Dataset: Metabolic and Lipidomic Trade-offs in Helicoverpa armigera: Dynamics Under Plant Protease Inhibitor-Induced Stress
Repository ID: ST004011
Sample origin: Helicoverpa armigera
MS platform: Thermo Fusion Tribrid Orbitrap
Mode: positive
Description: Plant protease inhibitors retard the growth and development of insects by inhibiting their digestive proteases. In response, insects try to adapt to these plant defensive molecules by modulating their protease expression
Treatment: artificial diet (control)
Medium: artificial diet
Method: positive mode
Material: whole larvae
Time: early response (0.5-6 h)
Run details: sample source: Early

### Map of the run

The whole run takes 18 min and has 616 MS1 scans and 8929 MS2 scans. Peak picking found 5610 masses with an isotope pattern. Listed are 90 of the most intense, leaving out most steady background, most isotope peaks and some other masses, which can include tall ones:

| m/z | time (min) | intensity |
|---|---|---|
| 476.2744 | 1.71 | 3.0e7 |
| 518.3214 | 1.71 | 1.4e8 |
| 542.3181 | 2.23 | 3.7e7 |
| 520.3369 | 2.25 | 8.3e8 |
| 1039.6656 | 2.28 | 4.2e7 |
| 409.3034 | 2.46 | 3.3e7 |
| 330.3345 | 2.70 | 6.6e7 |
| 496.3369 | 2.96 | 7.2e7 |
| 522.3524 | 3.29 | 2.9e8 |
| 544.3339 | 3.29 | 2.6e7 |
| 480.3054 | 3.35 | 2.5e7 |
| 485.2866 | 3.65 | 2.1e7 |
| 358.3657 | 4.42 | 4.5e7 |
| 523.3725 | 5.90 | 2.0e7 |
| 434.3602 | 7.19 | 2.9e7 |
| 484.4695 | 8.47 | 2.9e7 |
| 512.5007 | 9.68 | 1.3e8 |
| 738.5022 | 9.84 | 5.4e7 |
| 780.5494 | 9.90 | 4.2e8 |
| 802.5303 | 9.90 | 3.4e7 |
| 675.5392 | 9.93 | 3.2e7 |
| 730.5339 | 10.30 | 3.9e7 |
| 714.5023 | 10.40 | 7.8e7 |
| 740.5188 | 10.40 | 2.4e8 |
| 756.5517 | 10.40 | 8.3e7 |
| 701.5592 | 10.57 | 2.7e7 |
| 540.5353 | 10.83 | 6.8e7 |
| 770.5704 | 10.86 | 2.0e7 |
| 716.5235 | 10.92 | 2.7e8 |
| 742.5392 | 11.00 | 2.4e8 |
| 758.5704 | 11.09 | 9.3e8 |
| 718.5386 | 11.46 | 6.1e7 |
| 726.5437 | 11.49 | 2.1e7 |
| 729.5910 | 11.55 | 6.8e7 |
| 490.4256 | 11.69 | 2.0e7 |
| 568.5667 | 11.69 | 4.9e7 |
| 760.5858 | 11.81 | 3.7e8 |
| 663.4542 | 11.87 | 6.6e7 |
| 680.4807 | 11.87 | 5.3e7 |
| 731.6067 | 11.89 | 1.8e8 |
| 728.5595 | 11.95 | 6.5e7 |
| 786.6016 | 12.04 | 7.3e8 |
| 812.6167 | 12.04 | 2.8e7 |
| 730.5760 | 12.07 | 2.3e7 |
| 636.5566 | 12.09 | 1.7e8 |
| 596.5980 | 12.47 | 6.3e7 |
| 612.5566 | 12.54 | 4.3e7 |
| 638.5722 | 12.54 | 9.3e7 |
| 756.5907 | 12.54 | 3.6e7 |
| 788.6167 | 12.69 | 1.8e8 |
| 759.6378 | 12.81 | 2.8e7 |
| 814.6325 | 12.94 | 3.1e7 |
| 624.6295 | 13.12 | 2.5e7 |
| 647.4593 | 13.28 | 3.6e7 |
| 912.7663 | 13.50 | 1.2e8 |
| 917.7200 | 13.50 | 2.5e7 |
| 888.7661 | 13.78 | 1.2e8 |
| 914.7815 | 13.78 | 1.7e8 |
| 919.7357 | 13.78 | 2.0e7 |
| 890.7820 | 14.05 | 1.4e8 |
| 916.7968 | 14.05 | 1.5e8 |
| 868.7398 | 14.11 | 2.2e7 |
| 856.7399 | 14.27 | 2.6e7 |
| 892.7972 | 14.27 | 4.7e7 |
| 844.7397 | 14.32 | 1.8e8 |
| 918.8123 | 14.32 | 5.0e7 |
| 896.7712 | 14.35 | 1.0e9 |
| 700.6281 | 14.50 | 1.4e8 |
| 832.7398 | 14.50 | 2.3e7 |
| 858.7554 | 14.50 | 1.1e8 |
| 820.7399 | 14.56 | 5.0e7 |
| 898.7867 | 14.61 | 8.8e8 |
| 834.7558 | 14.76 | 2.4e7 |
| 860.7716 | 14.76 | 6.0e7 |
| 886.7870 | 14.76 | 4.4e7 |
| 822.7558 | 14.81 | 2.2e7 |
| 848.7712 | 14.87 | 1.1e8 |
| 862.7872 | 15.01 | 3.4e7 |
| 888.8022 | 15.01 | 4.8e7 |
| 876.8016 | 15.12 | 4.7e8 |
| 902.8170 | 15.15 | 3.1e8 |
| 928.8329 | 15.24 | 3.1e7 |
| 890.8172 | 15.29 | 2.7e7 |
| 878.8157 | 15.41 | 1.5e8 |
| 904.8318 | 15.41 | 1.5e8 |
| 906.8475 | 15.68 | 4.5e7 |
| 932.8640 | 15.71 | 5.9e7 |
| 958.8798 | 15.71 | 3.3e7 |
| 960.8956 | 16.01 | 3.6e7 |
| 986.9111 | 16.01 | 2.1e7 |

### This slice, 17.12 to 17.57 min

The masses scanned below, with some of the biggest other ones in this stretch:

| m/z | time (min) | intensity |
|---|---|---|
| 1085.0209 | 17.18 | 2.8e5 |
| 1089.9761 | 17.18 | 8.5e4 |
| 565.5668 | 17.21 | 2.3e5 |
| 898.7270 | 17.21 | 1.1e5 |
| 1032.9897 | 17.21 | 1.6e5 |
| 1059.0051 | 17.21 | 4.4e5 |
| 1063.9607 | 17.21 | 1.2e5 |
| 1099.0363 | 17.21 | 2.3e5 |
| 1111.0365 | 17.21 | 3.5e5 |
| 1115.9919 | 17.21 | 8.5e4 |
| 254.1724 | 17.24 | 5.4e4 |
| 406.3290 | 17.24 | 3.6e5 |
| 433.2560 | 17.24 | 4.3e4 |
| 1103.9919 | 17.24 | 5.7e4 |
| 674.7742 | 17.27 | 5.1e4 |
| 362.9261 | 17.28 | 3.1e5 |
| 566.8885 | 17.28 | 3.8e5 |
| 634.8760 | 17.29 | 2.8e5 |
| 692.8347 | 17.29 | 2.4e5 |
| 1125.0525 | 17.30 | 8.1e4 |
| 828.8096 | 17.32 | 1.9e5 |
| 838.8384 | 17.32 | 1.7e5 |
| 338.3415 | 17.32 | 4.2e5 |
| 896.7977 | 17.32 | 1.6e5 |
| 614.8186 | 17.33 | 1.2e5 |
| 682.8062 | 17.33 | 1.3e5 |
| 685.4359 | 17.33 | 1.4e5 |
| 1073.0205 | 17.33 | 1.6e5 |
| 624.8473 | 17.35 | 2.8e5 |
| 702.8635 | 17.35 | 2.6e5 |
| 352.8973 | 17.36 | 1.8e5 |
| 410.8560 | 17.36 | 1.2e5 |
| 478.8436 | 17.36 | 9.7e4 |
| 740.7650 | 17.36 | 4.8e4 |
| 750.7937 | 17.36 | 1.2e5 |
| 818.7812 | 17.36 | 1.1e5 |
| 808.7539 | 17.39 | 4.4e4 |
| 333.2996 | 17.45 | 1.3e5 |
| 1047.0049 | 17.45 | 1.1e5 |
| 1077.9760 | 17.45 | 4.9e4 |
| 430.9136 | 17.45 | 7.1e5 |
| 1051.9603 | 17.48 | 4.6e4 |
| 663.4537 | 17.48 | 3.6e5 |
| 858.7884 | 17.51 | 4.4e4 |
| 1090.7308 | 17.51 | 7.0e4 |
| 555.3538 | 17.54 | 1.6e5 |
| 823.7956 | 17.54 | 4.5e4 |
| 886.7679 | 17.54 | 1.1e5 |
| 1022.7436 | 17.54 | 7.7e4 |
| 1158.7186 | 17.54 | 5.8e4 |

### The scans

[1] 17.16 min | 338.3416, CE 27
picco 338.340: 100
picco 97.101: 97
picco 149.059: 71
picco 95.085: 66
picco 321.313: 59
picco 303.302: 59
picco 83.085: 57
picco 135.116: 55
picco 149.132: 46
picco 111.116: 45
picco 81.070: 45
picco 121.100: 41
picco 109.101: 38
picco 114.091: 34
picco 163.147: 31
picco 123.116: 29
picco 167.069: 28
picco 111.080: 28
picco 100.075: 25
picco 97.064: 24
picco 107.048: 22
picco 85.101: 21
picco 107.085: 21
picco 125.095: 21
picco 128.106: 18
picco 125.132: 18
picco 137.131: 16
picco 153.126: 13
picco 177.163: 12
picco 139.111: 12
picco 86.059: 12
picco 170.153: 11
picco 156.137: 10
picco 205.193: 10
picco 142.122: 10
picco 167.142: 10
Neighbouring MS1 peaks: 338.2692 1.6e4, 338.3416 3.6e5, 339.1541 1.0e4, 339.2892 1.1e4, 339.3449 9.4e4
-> Composition C22H44NO+; not identified further. May be an in-source fragment.

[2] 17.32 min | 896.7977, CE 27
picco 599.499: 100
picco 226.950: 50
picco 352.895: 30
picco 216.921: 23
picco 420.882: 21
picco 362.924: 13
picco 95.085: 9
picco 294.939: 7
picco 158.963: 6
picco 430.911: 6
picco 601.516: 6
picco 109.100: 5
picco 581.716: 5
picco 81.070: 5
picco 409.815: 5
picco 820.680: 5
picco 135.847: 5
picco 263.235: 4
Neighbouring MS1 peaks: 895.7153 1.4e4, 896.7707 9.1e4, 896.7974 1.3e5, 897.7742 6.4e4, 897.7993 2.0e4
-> Probably not a sample metabolite as such: salt cluster ion, C12H12O24ClNa14+.

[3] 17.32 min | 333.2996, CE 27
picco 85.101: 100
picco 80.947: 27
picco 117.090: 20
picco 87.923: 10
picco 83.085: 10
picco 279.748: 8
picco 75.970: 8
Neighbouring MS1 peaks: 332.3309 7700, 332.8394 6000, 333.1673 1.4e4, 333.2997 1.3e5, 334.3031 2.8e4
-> Ion formula probably C19H41O4+.
Chance of each structure for C19H40O4 [M+H]+: 1-[1-(1-decoxypropan-2-yloxy)propan-2-yloxy]propan-2-ol, CCCCCCCCCCOCC(C)OCC(C)OCC(C)O, p=0.14 | 2-[2-(2-tridecoxyethoxy)ethoxy]ethanol, CCCCCCCCCCCCCOCCOCCOCCO, p=0.12 | something else, p=0.74

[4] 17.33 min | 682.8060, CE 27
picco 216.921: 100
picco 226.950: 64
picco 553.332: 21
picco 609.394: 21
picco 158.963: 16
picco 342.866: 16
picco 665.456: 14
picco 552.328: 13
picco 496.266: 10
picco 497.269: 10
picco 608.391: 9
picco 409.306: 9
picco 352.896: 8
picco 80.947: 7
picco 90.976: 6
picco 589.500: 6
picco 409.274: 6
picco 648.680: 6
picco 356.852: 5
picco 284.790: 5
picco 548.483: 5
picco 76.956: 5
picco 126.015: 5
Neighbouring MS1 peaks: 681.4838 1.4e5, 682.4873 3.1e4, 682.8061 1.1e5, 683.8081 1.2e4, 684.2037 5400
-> Probably not a sample metabolite as such: salt cluster ion, C8H8O16Cl2Na11+.

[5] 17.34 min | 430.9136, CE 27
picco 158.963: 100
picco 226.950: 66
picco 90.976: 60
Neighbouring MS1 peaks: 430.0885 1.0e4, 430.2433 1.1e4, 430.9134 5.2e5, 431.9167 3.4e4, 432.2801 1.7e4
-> Reads as salt cluster ion.

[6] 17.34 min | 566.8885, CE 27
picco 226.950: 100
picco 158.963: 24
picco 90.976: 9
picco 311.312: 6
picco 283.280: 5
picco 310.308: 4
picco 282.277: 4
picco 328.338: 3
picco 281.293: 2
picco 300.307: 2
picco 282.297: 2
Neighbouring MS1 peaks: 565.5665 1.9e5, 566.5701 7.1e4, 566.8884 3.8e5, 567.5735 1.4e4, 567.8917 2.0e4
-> Reads as salt cluster ion.

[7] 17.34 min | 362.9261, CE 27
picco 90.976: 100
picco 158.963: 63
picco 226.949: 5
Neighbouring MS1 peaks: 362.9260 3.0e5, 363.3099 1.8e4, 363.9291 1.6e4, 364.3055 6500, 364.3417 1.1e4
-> Reads as salt cluster ion.

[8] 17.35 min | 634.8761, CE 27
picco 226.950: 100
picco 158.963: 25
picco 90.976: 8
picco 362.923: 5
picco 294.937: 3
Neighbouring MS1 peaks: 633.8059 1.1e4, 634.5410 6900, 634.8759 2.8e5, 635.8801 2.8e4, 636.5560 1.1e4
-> Reads as salt cluster ion.

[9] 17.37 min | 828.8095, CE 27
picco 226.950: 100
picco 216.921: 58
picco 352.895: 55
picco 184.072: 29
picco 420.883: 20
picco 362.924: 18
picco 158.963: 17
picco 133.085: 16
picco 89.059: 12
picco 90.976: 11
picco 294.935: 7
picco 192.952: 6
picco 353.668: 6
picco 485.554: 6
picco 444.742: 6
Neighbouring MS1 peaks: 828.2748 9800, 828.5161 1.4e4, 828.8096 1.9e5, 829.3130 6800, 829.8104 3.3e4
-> Probably not a sample metabolite as such: salt cluster ion, C11H11O22ClNa13+.

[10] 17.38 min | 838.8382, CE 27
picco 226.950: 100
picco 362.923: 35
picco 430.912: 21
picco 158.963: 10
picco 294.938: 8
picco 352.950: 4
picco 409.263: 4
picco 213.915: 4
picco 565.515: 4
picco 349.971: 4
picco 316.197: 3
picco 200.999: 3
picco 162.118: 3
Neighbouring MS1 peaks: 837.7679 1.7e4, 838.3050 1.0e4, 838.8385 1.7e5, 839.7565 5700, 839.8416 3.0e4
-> Reads as salt cluster ion.

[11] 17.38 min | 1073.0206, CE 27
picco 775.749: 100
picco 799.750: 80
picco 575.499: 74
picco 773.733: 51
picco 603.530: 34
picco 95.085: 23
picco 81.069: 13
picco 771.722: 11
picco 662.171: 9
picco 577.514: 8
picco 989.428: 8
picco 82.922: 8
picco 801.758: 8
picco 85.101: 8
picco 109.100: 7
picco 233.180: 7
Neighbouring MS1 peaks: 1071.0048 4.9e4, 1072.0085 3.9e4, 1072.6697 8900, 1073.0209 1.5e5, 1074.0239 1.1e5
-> Ion formula probably C69H134NO6+.

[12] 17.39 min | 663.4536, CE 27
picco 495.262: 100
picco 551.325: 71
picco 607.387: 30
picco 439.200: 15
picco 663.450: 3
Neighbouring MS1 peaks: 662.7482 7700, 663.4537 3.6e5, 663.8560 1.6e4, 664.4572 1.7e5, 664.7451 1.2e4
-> Mass differences fit C4H8 to 607.387. Likely Tris(2,4-di-tert-butylphenyl)phosphate, CC(C)(C)c1ccc(OP(=O)(Oc2ccc(C(C)(C)C)cc2C(C)(C)C)Oc2ccc(C(C)(C)C)cc2C(C)(C)C)c(C(C)(C)C)c1 or a close isomer (C42H63O4P, [M+H]+).
Chance of each structure for C42H63O4P [M+H]+: Tris(2,4-di-tert-butylphenyl)phosphate, CC(C)(C)c1ccc(OP(=O)(Oc2ccc(C(C)(C)C)cc2C(C)(C)C)Oc2ccc(C(C)(C)C)cc2C(C)(C)C)c(C(C)(C)C)c1, p=0.40 | tris(3,5-ditert-butylphenyl) phosphate, CC(C)(C)c1cc(OP(=O)(Oc2cc(C(C)(C)C)cc(C(C)(C)C)c2)Oc2cc(C(C)(C)C)cc(C(C)(C)C)c2)cc(C(C)(C)C)c1, p=0.04 | something else, p=0.56

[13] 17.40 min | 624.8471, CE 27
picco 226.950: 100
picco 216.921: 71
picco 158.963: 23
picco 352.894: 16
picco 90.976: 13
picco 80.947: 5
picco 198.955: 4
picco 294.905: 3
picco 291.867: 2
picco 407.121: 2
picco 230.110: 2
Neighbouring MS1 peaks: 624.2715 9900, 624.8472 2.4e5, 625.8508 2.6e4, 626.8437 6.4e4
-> Reads as inorganic or metal-containing ion.

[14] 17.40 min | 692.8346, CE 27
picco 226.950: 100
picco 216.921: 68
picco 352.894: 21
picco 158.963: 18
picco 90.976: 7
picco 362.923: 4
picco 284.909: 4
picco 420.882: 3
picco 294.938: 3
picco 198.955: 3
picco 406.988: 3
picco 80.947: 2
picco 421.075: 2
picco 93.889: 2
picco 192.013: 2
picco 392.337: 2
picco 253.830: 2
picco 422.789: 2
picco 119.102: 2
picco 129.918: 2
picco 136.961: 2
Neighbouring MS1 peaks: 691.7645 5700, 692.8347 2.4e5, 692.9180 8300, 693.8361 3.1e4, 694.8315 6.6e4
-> Reads as inorganic or metal-containing ion.

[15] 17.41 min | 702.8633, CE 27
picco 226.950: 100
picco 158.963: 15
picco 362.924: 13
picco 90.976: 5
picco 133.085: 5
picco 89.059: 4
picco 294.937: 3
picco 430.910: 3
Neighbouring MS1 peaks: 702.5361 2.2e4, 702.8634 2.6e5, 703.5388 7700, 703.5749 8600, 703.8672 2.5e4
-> Reads as salt cluster ion. This scan alone may not settle the call.

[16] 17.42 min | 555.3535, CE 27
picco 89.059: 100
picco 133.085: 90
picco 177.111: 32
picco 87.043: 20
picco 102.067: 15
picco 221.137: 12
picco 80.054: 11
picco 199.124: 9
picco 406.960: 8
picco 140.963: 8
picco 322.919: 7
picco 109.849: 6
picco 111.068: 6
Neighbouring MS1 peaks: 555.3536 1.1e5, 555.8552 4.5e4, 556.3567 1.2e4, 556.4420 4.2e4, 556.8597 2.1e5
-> Fragments with one fitting formula: 89.059 C4H9O2+, 87.043 C4H7O2+. No confident formula. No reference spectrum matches.

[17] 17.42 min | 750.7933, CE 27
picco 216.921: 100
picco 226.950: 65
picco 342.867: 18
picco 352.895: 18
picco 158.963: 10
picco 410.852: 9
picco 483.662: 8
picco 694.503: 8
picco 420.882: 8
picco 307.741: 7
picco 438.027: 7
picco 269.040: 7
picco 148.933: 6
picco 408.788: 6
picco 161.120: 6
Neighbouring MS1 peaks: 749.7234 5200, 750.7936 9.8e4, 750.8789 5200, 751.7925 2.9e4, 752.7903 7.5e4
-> Probably not a sample metabolite as such: salt cluster ion, C9H9O18Cl2Na12+.

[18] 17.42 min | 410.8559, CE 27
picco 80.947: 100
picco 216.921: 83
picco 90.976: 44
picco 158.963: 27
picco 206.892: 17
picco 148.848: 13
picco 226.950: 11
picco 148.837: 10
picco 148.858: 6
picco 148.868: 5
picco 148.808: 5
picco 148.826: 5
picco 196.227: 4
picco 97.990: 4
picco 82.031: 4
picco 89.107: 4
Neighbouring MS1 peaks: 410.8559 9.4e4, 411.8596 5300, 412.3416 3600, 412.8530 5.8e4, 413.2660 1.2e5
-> Reads as inorganic or metal-containing ion.

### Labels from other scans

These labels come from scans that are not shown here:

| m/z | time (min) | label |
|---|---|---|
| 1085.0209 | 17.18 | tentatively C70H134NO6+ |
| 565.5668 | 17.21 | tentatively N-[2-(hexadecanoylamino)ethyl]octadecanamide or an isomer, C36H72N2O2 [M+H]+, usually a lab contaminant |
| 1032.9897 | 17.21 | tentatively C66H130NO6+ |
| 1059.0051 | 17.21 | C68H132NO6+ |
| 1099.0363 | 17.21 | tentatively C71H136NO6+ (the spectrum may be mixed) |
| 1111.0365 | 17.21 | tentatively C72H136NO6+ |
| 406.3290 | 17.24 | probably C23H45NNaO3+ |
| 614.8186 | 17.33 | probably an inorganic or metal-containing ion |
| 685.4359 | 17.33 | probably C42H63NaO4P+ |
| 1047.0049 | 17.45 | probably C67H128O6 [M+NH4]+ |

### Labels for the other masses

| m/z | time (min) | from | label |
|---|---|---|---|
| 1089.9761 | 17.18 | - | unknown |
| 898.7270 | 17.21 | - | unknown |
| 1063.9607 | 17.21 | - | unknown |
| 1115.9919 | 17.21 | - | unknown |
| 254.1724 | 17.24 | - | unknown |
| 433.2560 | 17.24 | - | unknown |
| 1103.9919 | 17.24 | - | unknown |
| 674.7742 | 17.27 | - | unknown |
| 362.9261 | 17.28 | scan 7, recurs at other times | probably a salt cluster ion (perhaps background, or a peak's tail) |
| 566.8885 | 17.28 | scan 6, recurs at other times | probably a salt cluster ion (perhaps background, or a peak's tail) |
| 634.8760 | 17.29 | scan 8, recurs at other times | probably a salt cluster ion (perhaps background, or a peak's tail) |
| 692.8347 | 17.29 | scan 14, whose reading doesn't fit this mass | unknown |
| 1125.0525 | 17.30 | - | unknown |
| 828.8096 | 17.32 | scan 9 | probably a salt cluster ion |
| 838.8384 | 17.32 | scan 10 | probably a salt cluster ion |
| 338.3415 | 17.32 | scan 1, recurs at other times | C22H44NO+ (perhaps background, or a peak's tail) |
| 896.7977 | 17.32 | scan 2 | probably a salt cluster ion |
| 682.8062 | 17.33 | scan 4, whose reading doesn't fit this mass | unknown |
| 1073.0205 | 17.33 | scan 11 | tentatively C69H134NO6+ |
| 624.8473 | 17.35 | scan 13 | probably an inorganic or metal-containing ion |
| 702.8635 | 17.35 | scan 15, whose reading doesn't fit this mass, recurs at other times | unknown (perhaps background, or a peak's tail) |
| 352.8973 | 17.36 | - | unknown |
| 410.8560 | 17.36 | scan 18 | probably an inorganic or metal-containing ion |
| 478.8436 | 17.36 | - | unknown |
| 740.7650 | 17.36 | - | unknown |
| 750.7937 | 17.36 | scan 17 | probably a salt cluster ion |
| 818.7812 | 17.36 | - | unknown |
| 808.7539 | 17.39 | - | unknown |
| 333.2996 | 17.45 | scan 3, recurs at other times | tentatively C19H41O4+ (perhaps background, or a peak's tail) |
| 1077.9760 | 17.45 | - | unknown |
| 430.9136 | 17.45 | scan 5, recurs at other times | probably a salt cluster ion (perhaps background, or a peak's tail) |
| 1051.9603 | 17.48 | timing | probably [M+Na]+ of the molecule that gives 1047.0049 (C67H128O6) |
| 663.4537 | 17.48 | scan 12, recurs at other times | likely Tris(2,4-di-tert-butylphenyl)phosphate or an isomer, C42H63O4P [M+H]+, usually a lab contaminant (perhaps background, or a peak's tail) |
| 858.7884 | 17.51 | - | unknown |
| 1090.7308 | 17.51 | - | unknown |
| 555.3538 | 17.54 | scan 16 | unknown |
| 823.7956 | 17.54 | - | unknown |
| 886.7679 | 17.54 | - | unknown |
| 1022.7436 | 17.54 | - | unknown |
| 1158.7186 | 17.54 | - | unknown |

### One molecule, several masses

- At 17.45 min, 2 masses probably come from one molecule, C67H128O6: 1047.0049 [M+NH4]+ and 1051.9603 [M+Na]+.